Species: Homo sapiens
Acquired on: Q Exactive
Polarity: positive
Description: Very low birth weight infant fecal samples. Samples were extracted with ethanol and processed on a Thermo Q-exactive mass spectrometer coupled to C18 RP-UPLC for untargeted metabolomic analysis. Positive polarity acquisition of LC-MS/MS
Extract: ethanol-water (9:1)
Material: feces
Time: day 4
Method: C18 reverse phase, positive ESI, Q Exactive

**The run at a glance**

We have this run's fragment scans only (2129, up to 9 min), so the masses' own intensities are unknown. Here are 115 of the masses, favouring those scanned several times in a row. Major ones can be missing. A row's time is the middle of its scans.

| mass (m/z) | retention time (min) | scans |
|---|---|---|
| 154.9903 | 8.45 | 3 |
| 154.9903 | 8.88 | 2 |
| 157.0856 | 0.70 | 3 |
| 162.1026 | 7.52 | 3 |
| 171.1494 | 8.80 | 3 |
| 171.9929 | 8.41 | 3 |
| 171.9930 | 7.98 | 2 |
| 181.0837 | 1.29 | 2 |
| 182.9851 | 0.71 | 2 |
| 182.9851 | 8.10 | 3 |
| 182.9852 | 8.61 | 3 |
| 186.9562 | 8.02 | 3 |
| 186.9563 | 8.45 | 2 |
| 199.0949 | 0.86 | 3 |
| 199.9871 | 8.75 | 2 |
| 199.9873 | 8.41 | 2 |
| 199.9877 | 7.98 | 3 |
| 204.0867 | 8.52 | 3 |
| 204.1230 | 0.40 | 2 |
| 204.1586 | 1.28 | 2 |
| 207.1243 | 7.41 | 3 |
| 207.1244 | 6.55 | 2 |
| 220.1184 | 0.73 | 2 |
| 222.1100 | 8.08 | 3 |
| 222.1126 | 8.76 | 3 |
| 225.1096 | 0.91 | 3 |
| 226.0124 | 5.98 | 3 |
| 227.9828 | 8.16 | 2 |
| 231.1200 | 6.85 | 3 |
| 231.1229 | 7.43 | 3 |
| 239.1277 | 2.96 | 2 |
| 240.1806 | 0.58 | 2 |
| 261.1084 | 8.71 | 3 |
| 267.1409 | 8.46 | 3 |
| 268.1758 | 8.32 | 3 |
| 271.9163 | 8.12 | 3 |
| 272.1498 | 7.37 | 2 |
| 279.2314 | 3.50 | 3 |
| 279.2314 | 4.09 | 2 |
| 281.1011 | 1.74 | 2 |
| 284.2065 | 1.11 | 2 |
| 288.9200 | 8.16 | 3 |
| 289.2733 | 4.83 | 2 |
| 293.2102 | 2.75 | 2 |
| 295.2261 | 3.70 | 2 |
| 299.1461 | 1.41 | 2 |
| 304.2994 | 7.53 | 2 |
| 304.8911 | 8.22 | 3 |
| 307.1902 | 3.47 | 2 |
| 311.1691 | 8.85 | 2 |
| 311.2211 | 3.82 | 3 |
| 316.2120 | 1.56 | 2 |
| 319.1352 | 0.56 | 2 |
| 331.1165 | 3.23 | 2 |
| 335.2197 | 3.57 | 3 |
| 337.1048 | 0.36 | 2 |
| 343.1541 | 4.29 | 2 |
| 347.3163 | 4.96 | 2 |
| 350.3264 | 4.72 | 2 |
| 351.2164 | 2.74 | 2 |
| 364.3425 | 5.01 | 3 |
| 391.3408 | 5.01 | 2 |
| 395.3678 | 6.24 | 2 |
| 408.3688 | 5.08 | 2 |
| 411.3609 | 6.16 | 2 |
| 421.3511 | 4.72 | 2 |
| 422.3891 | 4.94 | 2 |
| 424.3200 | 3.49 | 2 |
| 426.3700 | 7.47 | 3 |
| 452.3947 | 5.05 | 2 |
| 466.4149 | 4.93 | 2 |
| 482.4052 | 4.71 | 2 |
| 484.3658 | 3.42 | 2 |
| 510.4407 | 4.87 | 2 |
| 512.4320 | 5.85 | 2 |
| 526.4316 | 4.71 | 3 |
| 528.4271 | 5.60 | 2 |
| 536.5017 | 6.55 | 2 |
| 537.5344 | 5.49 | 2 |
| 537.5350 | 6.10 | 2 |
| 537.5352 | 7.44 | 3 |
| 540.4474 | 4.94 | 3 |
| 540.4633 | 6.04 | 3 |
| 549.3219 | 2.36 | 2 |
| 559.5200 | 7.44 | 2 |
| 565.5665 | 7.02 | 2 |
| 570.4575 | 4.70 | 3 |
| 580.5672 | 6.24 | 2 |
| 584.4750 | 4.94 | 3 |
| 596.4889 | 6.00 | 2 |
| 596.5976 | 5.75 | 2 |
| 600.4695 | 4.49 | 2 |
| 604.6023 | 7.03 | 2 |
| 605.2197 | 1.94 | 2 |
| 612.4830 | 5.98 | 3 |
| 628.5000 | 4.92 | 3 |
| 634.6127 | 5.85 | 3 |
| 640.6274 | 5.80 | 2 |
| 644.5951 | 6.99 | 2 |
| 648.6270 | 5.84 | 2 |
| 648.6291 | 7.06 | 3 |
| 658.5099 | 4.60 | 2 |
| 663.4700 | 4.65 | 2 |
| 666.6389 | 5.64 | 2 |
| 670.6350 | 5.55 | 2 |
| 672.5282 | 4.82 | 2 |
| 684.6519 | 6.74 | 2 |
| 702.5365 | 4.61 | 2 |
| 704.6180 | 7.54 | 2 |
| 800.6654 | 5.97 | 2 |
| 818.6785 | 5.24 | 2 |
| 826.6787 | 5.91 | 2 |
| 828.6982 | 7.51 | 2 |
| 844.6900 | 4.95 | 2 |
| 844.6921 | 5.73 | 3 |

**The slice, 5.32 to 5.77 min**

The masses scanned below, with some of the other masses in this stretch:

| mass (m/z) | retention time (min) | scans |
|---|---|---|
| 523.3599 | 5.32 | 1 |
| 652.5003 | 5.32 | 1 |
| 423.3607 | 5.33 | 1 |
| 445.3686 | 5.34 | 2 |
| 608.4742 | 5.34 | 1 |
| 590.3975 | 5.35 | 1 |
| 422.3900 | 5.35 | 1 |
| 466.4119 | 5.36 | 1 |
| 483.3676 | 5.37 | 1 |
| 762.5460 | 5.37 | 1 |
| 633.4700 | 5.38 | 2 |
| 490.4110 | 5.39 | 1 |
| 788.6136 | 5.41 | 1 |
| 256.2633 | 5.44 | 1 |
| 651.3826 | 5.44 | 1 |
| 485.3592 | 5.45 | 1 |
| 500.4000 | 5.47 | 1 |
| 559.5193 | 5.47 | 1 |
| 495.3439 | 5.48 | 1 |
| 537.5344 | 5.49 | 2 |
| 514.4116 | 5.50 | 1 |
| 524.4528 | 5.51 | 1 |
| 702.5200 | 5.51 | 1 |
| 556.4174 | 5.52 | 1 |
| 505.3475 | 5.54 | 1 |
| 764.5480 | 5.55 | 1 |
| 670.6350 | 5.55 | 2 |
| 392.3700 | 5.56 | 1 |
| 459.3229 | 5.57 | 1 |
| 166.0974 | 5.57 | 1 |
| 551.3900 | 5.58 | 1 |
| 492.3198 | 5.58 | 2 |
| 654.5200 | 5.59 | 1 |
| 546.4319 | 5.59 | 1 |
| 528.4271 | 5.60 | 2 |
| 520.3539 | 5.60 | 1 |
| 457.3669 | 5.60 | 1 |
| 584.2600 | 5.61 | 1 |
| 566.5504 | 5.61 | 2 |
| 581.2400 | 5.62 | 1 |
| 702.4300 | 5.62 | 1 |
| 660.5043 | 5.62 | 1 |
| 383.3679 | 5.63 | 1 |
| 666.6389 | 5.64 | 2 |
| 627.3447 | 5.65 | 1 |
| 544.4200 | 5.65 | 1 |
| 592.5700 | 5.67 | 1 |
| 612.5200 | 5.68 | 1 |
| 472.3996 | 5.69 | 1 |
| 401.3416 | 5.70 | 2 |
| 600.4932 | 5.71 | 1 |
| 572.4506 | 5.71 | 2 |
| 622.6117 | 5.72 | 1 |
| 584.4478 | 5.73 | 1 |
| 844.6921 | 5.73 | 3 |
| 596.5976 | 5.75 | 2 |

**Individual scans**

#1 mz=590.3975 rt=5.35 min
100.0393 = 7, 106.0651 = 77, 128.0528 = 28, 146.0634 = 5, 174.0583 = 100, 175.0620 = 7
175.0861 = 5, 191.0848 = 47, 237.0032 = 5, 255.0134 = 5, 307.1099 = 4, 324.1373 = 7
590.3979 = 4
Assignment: Ion C33H56N3O4S+, likely [M+H]+ of C33H55N3O4S; structure open. Class: Carboxylic acids and derivatives.
Possible structures for C33H55N3O4S [M+H]+ (probability):
CCCCCCCCCCCCCCCCCC(=O)NC(C(=O)NCC1NC(C(=O)O)C(C)(C)S1)c1ccccc1 (in silico), p=22%
something else, p=78%
Peak formulas, by exact mass:
100.0393 = C4H6NO2+
106.0651 = C7H8N+
128.0528 = C6H10NS+
146.0634 = C6H12NOS+
174.0583 = C7H12NO2S+
175.0861 = C10H11N2O+
590.3979 = precursor

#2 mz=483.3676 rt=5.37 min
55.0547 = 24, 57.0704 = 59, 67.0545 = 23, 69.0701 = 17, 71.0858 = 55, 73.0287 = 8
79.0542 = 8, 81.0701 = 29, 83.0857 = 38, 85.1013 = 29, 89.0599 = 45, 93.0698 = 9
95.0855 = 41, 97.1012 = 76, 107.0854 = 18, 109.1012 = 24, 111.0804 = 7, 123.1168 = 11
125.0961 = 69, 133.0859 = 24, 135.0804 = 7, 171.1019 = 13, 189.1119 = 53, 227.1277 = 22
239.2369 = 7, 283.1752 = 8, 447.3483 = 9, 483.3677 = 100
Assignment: Composition C28H51O6+; not identified further. May be an in-source fragment.
Peak formulas, by exact mass:
55.0547 = C4H7+
57.0704 = C4H9+
67.0545 = C5H7+
69.0701 = C5H9+
71.0858 = C5H11+
73.0287 = C3H5O2+
79.0542 = C6H7+
81.0701 = C6H9+
83.0857 = C6H11+
85.1013 = C6H13+
93.0698 = C7H9+
95.0855 = C7H11+
97.1012 = C7H13+
107.0854 = C8H11+
109.1012 = C8H13+
111.0804 = C7H11O+
123.1168 = C9H15+
125.0961 = C8H13O+
135.0804 = C9H11O+
171.1019 = C9H15O3+
189.1119 = C9H17O4+
227.1277 = C12H19O4+
239.2369 = C16H31O+
447.3483 = C28H47O4+ (2 H2O lost)
483.3677 = precursor

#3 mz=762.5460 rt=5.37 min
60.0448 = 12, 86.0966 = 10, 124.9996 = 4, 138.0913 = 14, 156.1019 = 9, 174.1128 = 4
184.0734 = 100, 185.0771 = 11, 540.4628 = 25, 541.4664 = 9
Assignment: Level 3: PC O-36:7 | C44H76NO7P | [M+H]+.
Peak formulas, by exact mass:
60.0448 = C2H6NO+
86.0966 = C5H12N+
124.9996 = C2H6O4P+
138.0913 = C8H12NO+
156.1019 = C8H14NO2+
174.1128 = C8H16NO3+
184.0734 = C5H15NO4P+

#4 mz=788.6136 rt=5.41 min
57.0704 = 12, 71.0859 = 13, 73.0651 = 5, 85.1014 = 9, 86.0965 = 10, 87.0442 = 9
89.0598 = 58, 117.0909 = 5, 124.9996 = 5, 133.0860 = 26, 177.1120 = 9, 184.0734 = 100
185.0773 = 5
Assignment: PC 36:1, C44H86NO8P, [M+H]+; phosphatidylcholine by its class-specific fragments.
Peak formulas, by exact mass:
57.0704 = C4H9+
71.0859 = C5H11+
73.0651 = C4H9O+
85.1014 = C6H13+
86.0965 = C5H12N+
87.0442 = C4H7O2+
117.0909 = C6H13O2+
124.9996 = C2H6O4P+
184.0734 = C5H15NO4P+

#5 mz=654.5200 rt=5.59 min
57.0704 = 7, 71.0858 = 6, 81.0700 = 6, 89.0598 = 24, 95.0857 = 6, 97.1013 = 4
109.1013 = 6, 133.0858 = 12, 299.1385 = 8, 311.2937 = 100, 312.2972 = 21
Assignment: Likely CCCCCCCCCCCCCCCCCC(=O)OCCOCCOCCOCCOCCOCCOCCOCCO or a close isomer (C34H68O10, [M+NH4]+). Class: Fatty Acyls.
Peak formulas, by exact mass:
57.0704 = C4H9+
71.0858 = C5H11+
81.0700 = C6H9+
95.0857 = C7H11+
97.1013 = C7H13+
109.1013 = C8H13+
311.2937 = C20H39O2+

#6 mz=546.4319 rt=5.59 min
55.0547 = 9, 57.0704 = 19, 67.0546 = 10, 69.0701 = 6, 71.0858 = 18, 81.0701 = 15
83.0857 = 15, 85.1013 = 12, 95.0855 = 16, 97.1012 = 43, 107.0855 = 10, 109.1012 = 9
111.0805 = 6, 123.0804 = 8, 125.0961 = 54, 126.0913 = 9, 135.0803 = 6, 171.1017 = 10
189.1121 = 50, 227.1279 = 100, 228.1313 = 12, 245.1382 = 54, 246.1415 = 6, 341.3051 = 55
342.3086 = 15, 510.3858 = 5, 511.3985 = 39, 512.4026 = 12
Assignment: Best ion formula, uncertain: C30H60NO7+. This scan alone may not settle the call.
Peak formulas, by exact mass:
55.0547 = C4H7+
57.0704 = C4H9+
67.0546 = C5H7+
69.0701 = C5H9+
71.0858 = C5H11+
81.0701 = C6H9+
83.0857 = C6H11+
85.1013 = C6H13+
95.0855 = C7H11+
97.1012 = C7H13+
107.0855 = C8H11+
109.1012 = C8H13+
111.0805 = C7H11O+
123.0804 = C8H11O+
125.0961 = C8H13O+
135.0803 = C9H11O+
171.1017 = C9H15O3+
189.1121 = C9H17O4+
227.1279 = C12H19O4+
245.1382 = C12H21O5+
341.3051 = C21H41O3+
511.3985 = C30H55O6+ (H2O + NH3 lost)

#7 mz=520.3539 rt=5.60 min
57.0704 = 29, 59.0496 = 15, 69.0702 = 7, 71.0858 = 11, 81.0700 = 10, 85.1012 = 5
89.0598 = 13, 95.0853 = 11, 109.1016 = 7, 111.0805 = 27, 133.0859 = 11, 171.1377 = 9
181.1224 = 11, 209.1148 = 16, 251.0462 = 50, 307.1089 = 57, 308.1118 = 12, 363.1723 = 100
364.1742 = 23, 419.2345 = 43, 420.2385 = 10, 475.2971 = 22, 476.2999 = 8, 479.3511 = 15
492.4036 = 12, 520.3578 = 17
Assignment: Tentatively bis(2,4-ditert-butylphenyl) ethyl phosphate, CCOP(=O)(Oc1ccc(C(C)(C)C)cc1C(C)(C)C)Oc1ccc(C(C)(C)C)cc1C(C)(C)C (C30H47O4P, [M+NH4]+).
Possible structures for C30H47O4P [M+NH4]+ (probability):
bis(2,4-ditert-butylphenyl) ethyl phosphate, CCOP(=O)(Oc1ccc(C(C)(C)C)cc1C(C)(C)C)Oc1ccc(C(C)(C)C)cc1C(C)(C)C, p=61%
something else, p=39%
Peak formulas, by exact mass:
57.0704 = C4H9+
59.0496 = C3H7O+
69.0702 = C5H9+
71.0858 = C5H11+
81.0700 = C6H9+
85.1012 = C6H13+
95.0853 = C7H11+
109.1016 = C8H13+
111.0805 = C7H11O+
251.0462 = C12H12O4P+
307.1089 = C16H20O4P+
363.1723 = C20H28O4P+ (C10H23N lost)
419.2345 = C24H36O4P+ (C6H15N lost)
475.2971 = C28H44O4P+ (C2H7N lost)
479.3511 = C28H50NO3P+•
520.3578 = precursor

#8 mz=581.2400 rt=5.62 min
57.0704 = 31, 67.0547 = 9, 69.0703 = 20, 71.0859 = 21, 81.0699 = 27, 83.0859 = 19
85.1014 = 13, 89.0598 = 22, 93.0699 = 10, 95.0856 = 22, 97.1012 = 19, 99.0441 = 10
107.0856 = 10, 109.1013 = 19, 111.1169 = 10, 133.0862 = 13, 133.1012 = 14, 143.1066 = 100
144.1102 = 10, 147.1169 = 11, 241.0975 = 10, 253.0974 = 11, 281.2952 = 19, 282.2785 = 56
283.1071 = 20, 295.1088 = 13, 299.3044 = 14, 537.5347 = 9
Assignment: Small ions: 147.1169 C11H15+, 133.1012 C10H13+, 111.1169 C8H15+, 109.1013 C8H13+, 107.0856 C8H11+, 97.1012 C7H13+, 95.0856 C7H11+, 93.0699 C7H9+, 89.0598 C4H9O2+, 85.1014 C6H13+, 83.0859 C6H11+, 81.0699 C6H9+, 71.0859 C5H11+, 69.0703 C5H9+, 67.0547 C5H7+, 57.0704 C4H9+. Commonly read as 89.0598 (polyethylene glycol unit), though other structures fit.

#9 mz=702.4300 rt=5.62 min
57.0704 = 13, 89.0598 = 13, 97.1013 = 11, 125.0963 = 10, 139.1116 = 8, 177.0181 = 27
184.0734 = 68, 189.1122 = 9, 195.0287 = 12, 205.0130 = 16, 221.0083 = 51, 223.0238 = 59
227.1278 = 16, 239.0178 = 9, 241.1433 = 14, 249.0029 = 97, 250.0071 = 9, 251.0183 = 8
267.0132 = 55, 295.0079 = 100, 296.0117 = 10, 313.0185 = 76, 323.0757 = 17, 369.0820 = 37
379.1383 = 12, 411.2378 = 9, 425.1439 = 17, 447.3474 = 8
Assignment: Tentative formulas, best first: C36H65NO10P+, score 0.08. Small ions: 97.1013 C7H13+, 89.0598 C4H9O2+, 57.0704 C4H9+.

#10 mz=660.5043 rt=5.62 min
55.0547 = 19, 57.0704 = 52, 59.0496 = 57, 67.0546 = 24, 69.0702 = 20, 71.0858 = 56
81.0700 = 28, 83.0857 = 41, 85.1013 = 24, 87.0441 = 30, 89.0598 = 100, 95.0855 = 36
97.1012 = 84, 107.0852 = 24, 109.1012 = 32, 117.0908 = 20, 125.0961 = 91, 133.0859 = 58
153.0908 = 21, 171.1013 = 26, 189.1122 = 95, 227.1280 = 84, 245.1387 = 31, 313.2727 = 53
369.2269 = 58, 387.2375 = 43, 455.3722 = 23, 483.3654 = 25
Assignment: Best ion formula, uncertain: C36H70NO9+.
Peak formulas, by exact mass:
55.0547 = C4H7+
57.0704 = C4H9+
59.0496 = C3H7O+
67.0546 = C5H7+
69.0702 = C5H9+
71.0858 = C5H11+
81.0700 = C6H9+
83.0857 = C6H11+
85.1013 = C6H13+
87.0441 = C4H7O2+
95.0855 = C7H11+
97.1012 = C7H13+
107.0852 = C8H11+
109.1012 = C8H13+
117.0908 = C6H13O2+
125.0961 = C8H13O+
153.0908 = C9H13O2+
171.1013 = C9H15O3+
189.1122 = C9H17O4+
227.1280 = C12H19O4+
245.1387 = C12H21O5+
313.2727 = C19H37O3+
387.2375 = C20H35O7+
455.3722 = C27H51O5+
483.3654 = C28H51O6+ (C8H19NO3 lost)

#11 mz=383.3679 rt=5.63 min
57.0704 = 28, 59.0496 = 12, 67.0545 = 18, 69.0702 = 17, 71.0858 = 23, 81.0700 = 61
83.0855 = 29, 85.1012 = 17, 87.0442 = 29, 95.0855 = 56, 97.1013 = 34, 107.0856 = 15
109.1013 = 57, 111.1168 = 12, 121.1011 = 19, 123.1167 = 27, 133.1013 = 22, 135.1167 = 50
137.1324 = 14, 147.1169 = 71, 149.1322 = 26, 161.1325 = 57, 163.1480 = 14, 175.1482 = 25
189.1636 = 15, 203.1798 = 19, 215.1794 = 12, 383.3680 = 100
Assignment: Composition C28H47+; not identified further. Class: Steroids and steroid derivatives.
Possible structures for C28H48O [M+H-H2O]+ (probability):
Campesterol, CC(C)C(C)CCC(C)C1CCC2C3CC=C4CC(O)CCC4(C)C3CCC12C, p=28%
something else, p=72%
Peak formulas, by exact mass:
57.0704 = C4H9+
67.0545 = C5H7+
69.0702 = C5H9+
71.0858 = C5H11+
81.0700 = C6H9+
83.0855 = C6H11+
85.1012 = C6H13+
95.0855 = C7H11+
97.1013 = C7H13+
107.0856 = C8H11+
109.1013 = C8H13+
111.1168 = C8H15+
121.1011 = C9H13+
123.1167 = C9H15+
133.1013 = C10H13+
135.1167 = C10H15+
137.1324 = C10H17+
147.1169 = C11H15+
149.1322 = C11H17+
161.1325 = C12H17+
163.1480 = C12H19+
175.1482 = C13H19+
189.1636 = C14H21+ (C14H26 lost)
203.1798 = C15H23+ (C13H24 lost)
215.1794 = C16H23+ (C12H24 lost)
383.3680 = precursor

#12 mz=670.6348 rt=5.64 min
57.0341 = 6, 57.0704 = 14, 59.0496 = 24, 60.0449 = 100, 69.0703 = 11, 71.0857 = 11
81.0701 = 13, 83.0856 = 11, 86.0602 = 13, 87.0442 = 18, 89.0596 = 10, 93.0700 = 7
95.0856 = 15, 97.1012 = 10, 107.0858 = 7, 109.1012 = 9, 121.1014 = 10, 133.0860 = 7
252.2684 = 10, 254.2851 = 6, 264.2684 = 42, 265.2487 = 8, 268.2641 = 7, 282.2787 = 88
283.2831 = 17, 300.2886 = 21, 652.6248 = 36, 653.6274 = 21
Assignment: Composition C41H84NO5+; not identified further. Class: Sphingolipids.
Peak formulas, by exact mass:
57.0341 = C3H5O+
57.0704 = C4H9+
59.0496 = C3H7O+
60.0449 = C2H6NO+
69.0703 = C5H9+
71.0857 = C5H11+
81.0701 = C6H9+
83.0856 = C6H11+
86.0602 = C4H8NO+
87.0442 = C4H7O2+
93.0700 = C7H9+
95.0856 = C7H11+
97.1012 = C7H13+
107.0858 = C8H11+
109.1012 = C8H13+
121.1014 = C9H13+
252.2684 = C17H34N+
254.2851 = C17H36N+
264.2684 = C18H34N+
268.2641 = C17H34NO+
282.2787 = C18H36NO+
300.2886 = C18H38NO2+
652.6248 = C41H82NO4+ (H2O lost)

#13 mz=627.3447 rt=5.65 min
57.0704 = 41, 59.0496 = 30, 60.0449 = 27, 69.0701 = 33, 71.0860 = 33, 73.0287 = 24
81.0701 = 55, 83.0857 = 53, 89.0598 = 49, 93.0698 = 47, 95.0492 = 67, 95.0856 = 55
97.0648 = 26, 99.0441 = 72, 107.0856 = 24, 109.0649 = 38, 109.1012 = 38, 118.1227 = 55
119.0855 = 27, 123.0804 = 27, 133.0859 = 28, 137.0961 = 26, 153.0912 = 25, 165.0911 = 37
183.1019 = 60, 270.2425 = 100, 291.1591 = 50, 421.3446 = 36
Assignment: Ion C36H52O7P+, likely [M+H]+ of C36H51O7P; structure open. This scan alone may not settle the call.
Peak formulas, by exact mass:
57.0704 = C4H9+
59.0496 = C3H7O+
69.0701 = C5H9+
71.0860 = C5H11+
73.0287 = C3H5O2+
81.0701 = C6H9+
83.0857 = C6H11+
93.0698 = C7H9+
95.0492 = C6H7O+
95.0856 = C7H11+
97.0648 = C6H9O+
99.0441 = C5H7O2+
107.0856 = C8H11+
109.0649 = C7H9O+
109.1012 = C8H13+
119.0855 = C9H11+
123.0804 = C8H11O+
137.0961 = C9H13O+
153.0912 = C9H13O2+
165.0911 = C10H13O2+
183.1019 = C10H15O3+
291.1591 = C17H23O4+

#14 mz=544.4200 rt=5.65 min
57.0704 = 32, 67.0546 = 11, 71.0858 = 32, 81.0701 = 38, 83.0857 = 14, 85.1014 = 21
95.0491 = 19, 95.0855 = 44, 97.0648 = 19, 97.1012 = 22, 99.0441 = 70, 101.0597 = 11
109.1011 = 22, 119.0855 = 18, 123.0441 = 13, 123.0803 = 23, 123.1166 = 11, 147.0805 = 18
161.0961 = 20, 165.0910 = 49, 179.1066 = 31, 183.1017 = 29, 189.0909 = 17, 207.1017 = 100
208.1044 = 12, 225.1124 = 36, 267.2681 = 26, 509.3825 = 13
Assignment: Ion C30H58NO7+, likely [M+NH4]+ of C30H54O7; structure open.
Peak formulas, by exact mass:
57.0704 = C4H9+
67.0546 = C5H7+
71.0858 = C5H11+
81.0701 = C6H9+
83.0857 = C6H11+
85.1014 = C6H13+
95.0491 = C6H7O+
95.0855 = C7H11+
97.0648 = C6H9O+
97.1012 = C7H13+
99.0441 = C5H7O2+
101.0597 = C5H9O2+
109.1011 = C8H13+
119.0855 = C9H11+
123.0441 = C7H7O2+
123.0803 = C8H11O+
123.1166 = C9H15+
147.0805 = C10H11O+
161.0961 = C11H13O+
165.0910 = C10H13O2+
179.1066 = C11H15O2+
183.1017 = C10H15O3+
189.0909 = C12H13O2+
207.1017 = C12H15O3+
225.1124 = C12H17O4+
267.2681 = C18H35O+
509.3825 = C30H53O6+ (H2O + NH3 lost)

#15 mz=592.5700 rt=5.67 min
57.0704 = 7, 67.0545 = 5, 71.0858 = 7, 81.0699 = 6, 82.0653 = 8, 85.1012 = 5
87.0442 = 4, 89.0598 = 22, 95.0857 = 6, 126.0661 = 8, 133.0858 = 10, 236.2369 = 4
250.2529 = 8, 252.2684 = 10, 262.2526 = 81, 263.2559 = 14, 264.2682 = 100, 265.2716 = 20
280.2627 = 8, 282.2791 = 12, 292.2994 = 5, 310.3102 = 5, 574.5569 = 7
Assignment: Ion C38H74NO3+, likely [M+H]+ of C38H73NO3; structure open. Class: Sphingolipids.
Peak formulas, by exact mass:
57.0704 = C4H9+
67.0545 = C5H7+
71.0858 = C5H11+
81.0699 = C6H9+
82.0653 = C5H8N+
85.1012 = C6H13+
87.0442 = C4H7O2+
95.0857 = C7H11+
236.2369 = C16H30N+
250.2529 = C17H32N+
252.2684 = C17H34N+
262.2526 = C18H32N+
264.2682 = C18H34N+
280.2627 = C18H34NO+
282.2791 = C18H36NO+
292.2994 = C20H38N+
310.3102 = C20H40NO+
574.5569 = C38H72NO2+ (H2O lost)

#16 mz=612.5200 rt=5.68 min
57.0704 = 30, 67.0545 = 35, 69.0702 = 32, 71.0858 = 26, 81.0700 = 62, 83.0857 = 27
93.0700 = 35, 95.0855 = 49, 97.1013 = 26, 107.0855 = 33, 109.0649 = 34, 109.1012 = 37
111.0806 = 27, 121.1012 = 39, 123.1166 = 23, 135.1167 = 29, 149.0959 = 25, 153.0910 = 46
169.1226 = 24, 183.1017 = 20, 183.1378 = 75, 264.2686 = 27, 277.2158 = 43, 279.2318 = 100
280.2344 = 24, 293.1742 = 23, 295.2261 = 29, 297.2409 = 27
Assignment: Best ion formula, uncertain: C36H70NO6+.
Peak formulas, by exact mass:
57.0704 = C4H9+
67.0545 = C5H7+
69.0702 = C5H9+
71.0858 = C5H11+
81.0700 = C6H9+
83.0857 = C6H11+
93.0700 = C7H9+
95.0855 = C7H11+
97.1013 = C7H13+
107.0855 = C8H11+
109.0649 = C7H9O+
109.1012 = C8H13+
111.0806 = C7H11O+
121.1012 = C9H13+
123.1166 = C9H15+
135.1167 = C10H15+
149.0959 = C10H13O+
153.0910 = C9H13O2+
169.1226 = C10H17O2+
183.1017 = C10H15O3+
183.1378 = C11H19O2+
264.2686 = C18H34N+
277.2158 = C18H29O2+
279.2318 = C18H31O2+
293.1742 = C17H25O4+
295.2261 = C18H31O3+
297.2409 = C18H33O3+

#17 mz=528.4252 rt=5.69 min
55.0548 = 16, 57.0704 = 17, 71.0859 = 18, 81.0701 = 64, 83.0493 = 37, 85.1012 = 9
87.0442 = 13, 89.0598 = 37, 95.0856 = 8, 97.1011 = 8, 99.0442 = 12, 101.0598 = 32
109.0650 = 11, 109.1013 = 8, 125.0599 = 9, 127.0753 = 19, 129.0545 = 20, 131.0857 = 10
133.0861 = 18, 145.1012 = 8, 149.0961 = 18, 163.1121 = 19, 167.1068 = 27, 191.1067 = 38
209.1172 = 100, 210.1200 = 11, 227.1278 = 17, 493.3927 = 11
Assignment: Ion C30H58NO6+, likely [M+NH4]+ of C30H54O6; structure open.
Peak formulas, by exact mass:
55.0548 = C4H7+
57.0704 = C4H9+
71.0859 = C5H11+
81.0701 = C6H9+
83.0493 = C5H7O+
85.1012 = C6H13+
87.0442 = C4H7O2+
95.0856 = C7H11+
97.1011 = C7H13+
99.0442 = C5H7O2+
101.0598 = C5H9O2+
109.0650 = C7H9O+
109.1013 = C8H13+
125.0599 = C7H9O2+
127.0753 = C7H11O2+
129.0545 = C6H9O3+
131.0857 = C10H11+
145.1012 = C11H13+
149.0961 = C10H13O+
163.1121 = C11H15O+
167.1068 = C10H15O2+
191.1067 = C12H15O2+
209.1172 = C12H17O3+
227.1278 = C12H19O4+

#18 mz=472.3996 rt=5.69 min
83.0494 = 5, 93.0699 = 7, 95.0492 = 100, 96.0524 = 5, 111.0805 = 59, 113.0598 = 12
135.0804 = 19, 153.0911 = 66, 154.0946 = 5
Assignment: Ion C27H54NO5+, likely [M+NH4]+ of C27H50O5; structure open. This scan alone may not settle the call.
Peak formulas, by exact mass:
83.0494 = C5H7O+
93.0699 = C7H9+
95.0492 = C6H7O+
111.0805 = C7H11O+
113.0598 = C6H9O2+
135.0804 = C9H11O+
153.0911 = C9H13O2+

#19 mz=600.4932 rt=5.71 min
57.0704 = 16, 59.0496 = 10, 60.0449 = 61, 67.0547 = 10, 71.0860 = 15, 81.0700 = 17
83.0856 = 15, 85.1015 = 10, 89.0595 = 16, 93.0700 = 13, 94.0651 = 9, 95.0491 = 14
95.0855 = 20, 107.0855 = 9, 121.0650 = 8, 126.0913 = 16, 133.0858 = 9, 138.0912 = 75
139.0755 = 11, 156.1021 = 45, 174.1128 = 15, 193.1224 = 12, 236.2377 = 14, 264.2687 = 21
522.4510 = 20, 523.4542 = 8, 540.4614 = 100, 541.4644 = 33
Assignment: Small ions: 107.0855 C8H11+, 95.0855 C7H11+, 94.0651 C6H8N+, 93.0700 C7H9+, 89.0595 C4H9O2+, 85.1015 C6H13+, 83.0856 C6H11+, 81.0700 C6H9+, 71.0860 C5H11+, 67.0547 C5H7+, 60.0449 C2H6NO+, 59.0496 C3H7O+, 57.0704 C4H9+. Commonly read as 89.0595 (polyethylene glycol unit), though other structures fit.

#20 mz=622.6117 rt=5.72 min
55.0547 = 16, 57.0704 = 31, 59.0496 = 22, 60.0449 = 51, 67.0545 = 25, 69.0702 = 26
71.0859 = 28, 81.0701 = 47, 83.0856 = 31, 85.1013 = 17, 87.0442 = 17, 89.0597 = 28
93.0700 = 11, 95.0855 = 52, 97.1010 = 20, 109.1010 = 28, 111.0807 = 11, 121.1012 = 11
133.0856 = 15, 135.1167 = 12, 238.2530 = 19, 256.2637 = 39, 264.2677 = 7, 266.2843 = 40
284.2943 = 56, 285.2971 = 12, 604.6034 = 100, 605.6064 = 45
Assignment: Composition C40H80NO3+; not identified further. Class: Sphingolipids.
Peak formulas, by exact mass:
55.0547 = C4H7+
57.0704 = C4H9+
59.0496 = C3H7O+
60.0449 = C2H6NO+
67.0545 = C5H7+
69.0702 = C5H9+
71.0859 = C5H11+
81.0701 = C6H9+
83.0856 = C6H11+
85.1013 = C6H13+
87.0442 = C4H7O2+
93.0700 = C7H9+
95.0855 = C7H11+
97.1010 = C7H13+
109.1010 = C8H13+
111.0807 = C7H11O+
121.1012 = C9H13+
135.1167 = C10H15+
238.2530 = C16H32N+
256.2637 = C16H34NO+
264.2677 = C18H34N+
266.2843 = C18H36N+
284.2943 = C18H38NO+
604.6034 = C40H78NO2+ (H2O lost)

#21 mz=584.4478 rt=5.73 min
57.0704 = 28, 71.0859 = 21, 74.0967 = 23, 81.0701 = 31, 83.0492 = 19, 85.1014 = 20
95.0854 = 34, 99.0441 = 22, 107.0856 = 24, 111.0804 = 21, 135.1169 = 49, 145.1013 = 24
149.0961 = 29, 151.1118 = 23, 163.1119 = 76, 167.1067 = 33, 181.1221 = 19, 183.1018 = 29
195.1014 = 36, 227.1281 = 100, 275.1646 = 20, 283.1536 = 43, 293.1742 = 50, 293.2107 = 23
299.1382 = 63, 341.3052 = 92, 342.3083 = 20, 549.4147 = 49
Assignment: Best ion formula, uncertain: C33H62NO7+. This scan alone may not settle the call.
Peak formulas, by exact mass:
57.0704 = C4H9+
71.0859 = C5H11+
81.0701 = C6H9+
83.0492 = C5H7O+
85.1014 = C6H13+
95.0854 = C7H11+
99.0441 = C5H7O2+
107.0856 = C8H11+
111.0804 = C7H11O+
135.1169 = C10H15+
145.1013 = C11H13+
149.0961 = C10H13O+
151.1118 = C10H15O+
163.1119 = C11H15O+
167.1067 = C10H15O2+
181.1221 = C11H17O2+
183.1018 = C10H15O3+
195.1014 = C11H15O3+
227.1281 = C12H19O4+
275.1646 = C17H23O3+
283.1536 = C15H23O5+
293.1742 = C17H25O4+
293.2107 = C18H29O3+
299.1382 = C14H21NO6+•
341.3052 = C21H41O3+
549.4147 = C33H57O6+ (H2O + NH3 lost)

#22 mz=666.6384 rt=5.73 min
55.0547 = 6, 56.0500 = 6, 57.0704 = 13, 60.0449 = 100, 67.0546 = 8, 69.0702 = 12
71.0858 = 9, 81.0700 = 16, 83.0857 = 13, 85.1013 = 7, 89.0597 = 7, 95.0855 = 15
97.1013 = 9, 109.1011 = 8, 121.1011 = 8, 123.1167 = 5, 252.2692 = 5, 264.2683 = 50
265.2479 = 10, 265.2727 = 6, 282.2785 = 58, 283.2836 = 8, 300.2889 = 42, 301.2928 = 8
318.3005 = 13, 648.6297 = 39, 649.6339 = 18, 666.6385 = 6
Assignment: Ion C42H84NO4+, likely [M+H]+ of C42H83NO4; structure open. Class: Sphingolipids.
Peak formulas, by exact mass:
55.0547 = C4H7+
56.0500 = C3H6N+
57.0704 = C4H9+
60.0449 = C2H6NO+
67.0546 = C5H7+
69.0702 = C5H9+
71.0858 = C5H11+
81.0700 = C6H9+
83.0857 = C6H11+
85.1013 = C6H13+
95.0855 = C7H11+
97.1013 = C7H13+
109.1011 = C8H13+
121.1011 = C9H13+
123.1167 = C9H15+
252.2692 = C17H34N+
264.2683 = C18H34N+
282.2785 = C18H36NO+
300.2889 = C18H38NO2+
318.3005 = C18H40NO3+
648.6297 = C42H82NO3+ (H2O lost)
666.6385 = precursor

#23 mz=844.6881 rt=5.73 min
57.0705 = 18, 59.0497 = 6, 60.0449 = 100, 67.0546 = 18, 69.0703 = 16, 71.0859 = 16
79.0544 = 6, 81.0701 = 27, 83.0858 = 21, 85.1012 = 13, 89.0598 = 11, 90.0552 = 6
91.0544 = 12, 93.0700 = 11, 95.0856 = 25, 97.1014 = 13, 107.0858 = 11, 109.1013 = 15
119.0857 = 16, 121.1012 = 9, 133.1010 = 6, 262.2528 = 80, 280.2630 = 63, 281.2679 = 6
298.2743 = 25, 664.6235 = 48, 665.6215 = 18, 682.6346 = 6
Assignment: A weak lead: HexCer 42:1;O4, C48H93NO10, [M+H]+.
Peak formulas, by exact mass:
57.0705 = C4H9+
59.0497 = C3H7O+
60.0449 = C2H6NO+
67.0546 = C5H7+
69.0703 = C5H9+
71.0859 = C5H11+
79.0544 = C6H7+
81.0701 = C6H9+
83.0858 = C6H11+
85.1012 = C6H13+
90.0552 = C3H8NO2+
91.0544 = C7H7+
93.0700 = C7H9+
95.0856 = C7H11+
97.1014 = C7H13+
107.0858 = C8H11+
109.1013 = C8H13+
119.0857 = C9H11+
121.1012 = C9H13+
133.1010 = C10H13+
262.2528 = C18H32N+
280.2630 = C18H34NO+
298.2743 = C18H36NO2+
664.6235 = C42H82NO4+ (C6H12O6 lost)
665.6215 = C46H81O2+
682.6346 = C42H84NO5+ (C6H10O5 lost)

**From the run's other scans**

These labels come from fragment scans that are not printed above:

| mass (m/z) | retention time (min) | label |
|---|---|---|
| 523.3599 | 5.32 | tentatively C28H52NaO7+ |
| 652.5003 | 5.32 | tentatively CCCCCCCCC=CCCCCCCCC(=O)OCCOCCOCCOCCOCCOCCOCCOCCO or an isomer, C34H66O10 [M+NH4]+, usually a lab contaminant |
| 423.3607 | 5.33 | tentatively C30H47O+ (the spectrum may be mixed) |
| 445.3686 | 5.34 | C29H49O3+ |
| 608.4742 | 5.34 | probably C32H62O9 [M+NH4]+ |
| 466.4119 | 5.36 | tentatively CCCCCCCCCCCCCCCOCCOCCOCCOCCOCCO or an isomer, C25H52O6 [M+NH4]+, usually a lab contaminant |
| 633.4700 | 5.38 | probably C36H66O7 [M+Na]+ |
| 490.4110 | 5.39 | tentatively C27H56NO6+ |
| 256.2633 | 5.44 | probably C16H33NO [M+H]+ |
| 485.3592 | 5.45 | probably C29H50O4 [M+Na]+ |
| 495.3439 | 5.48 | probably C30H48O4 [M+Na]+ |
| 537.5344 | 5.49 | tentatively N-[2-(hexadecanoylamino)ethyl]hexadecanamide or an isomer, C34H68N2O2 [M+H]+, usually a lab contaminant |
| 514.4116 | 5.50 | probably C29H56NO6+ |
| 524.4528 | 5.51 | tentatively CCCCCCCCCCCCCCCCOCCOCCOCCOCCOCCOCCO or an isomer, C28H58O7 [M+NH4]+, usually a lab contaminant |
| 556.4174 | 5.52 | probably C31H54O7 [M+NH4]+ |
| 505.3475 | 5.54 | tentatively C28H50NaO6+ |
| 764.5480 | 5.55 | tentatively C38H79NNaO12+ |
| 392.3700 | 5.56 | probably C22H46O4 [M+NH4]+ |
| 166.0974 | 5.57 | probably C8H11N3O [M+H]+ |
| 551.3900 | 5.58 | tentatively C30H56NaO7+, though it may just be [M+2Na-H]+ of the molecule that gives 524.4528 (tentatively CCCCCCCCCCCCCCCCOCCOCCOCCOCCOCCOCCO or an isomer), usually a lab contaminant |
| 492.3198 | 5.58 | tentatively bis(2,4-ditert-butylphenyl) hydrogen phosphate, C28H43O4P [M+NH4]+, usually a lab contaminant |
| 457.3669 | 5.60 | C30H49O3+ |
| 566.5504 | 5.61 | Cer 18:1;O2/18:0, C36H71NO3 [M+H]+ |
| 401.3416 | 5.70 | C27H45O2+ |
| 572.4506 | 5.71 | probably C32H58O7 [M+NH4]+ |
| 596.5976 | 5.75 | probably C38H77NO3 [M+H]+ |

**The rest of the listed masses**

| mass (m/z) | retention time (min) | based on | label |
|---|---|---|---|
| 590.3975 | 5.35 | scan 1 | probably C33H55N3O4S [M+H]+ |
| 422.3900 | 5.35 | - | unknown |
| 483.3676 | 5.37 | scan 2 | probably C28H51O6+ |
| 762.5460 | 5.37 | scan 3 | PC O-36:7, C44H76NO7P [M+H]+ |
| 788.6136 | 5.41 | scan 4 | PC 36:1, C44H86NO8P [M+H]+ |
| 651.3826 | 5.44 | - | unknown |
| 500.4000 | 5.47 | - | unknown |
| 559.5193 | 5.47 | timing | probably [M+Na]+ of the molecule that gives 537.5344 (tentatively N-[2-(hexadecanoylamino)ethyl]hexadecanamide or an isomer), usually a lab contaminant |
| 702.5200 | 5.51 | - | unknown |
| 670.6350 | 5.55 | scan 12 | C41H84NO5+ |
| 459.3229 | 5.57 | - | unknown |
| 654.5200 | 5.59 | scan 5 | likely CCCCCCCCCCCCCCCCCC(=O)OCCOCCOCCOCCOCCOCCOCCOCCO or an isomer, C34H68O10 [M+NH4]+, usually a lab contaminant |
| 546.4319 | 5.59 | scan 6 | tentatively C30H60NO7+ |
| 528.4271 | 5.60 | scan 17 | probably C30H54O6 [M+NH4]+ |
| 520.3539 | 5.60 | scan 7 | tentatively bis(2,4-ditert-butylphenyl) ethyl phosphate, C30H47O4P [M+NH4]+, usually a lab contaminant |
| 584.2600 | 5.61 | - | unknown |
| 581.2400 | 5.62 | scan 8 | unknown |
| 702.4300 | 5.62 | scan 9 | unknown |
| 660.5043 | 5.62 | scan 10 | tentatively C36H70NO9+ |
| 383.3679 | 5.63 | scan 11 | C28H47+ |
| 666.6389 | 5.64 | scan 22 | probably C42H83NO4 [M+H]+ |
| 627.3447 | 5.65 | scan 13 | probably C36H51O7P [M+H]+ |
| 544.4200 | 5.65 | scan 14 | probably C30H54O7 [M+NH4]+ |
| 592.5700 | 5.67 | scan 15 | probably C38H73NO3 [M+H]+ |
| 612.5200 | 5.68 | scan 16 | tentatively C36H70NO6+ |
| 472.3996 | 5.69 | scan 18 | probably C27H50O5 [M+NH4]+ |
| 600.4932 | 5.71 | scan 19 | unknown |
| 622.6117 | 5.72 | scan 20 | C40H80NO3+ |
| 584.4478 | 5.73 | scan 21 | tentatively C33H62NO7+ |
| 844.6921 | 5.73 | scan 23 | tentatively HexCer 42:1;O4, C48H93NO10 [M+H]+ |

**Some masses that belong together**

- At 5.49 min, 2 masses probably come from one molecule, tentatively N-[2-(hexadecanoylamino)ethyl]hexadecanamide or an isomer (C34H68N2O2), usually a lab contaminant: 537.5344 [M+H]+ and 559.5193 [M+Na]+.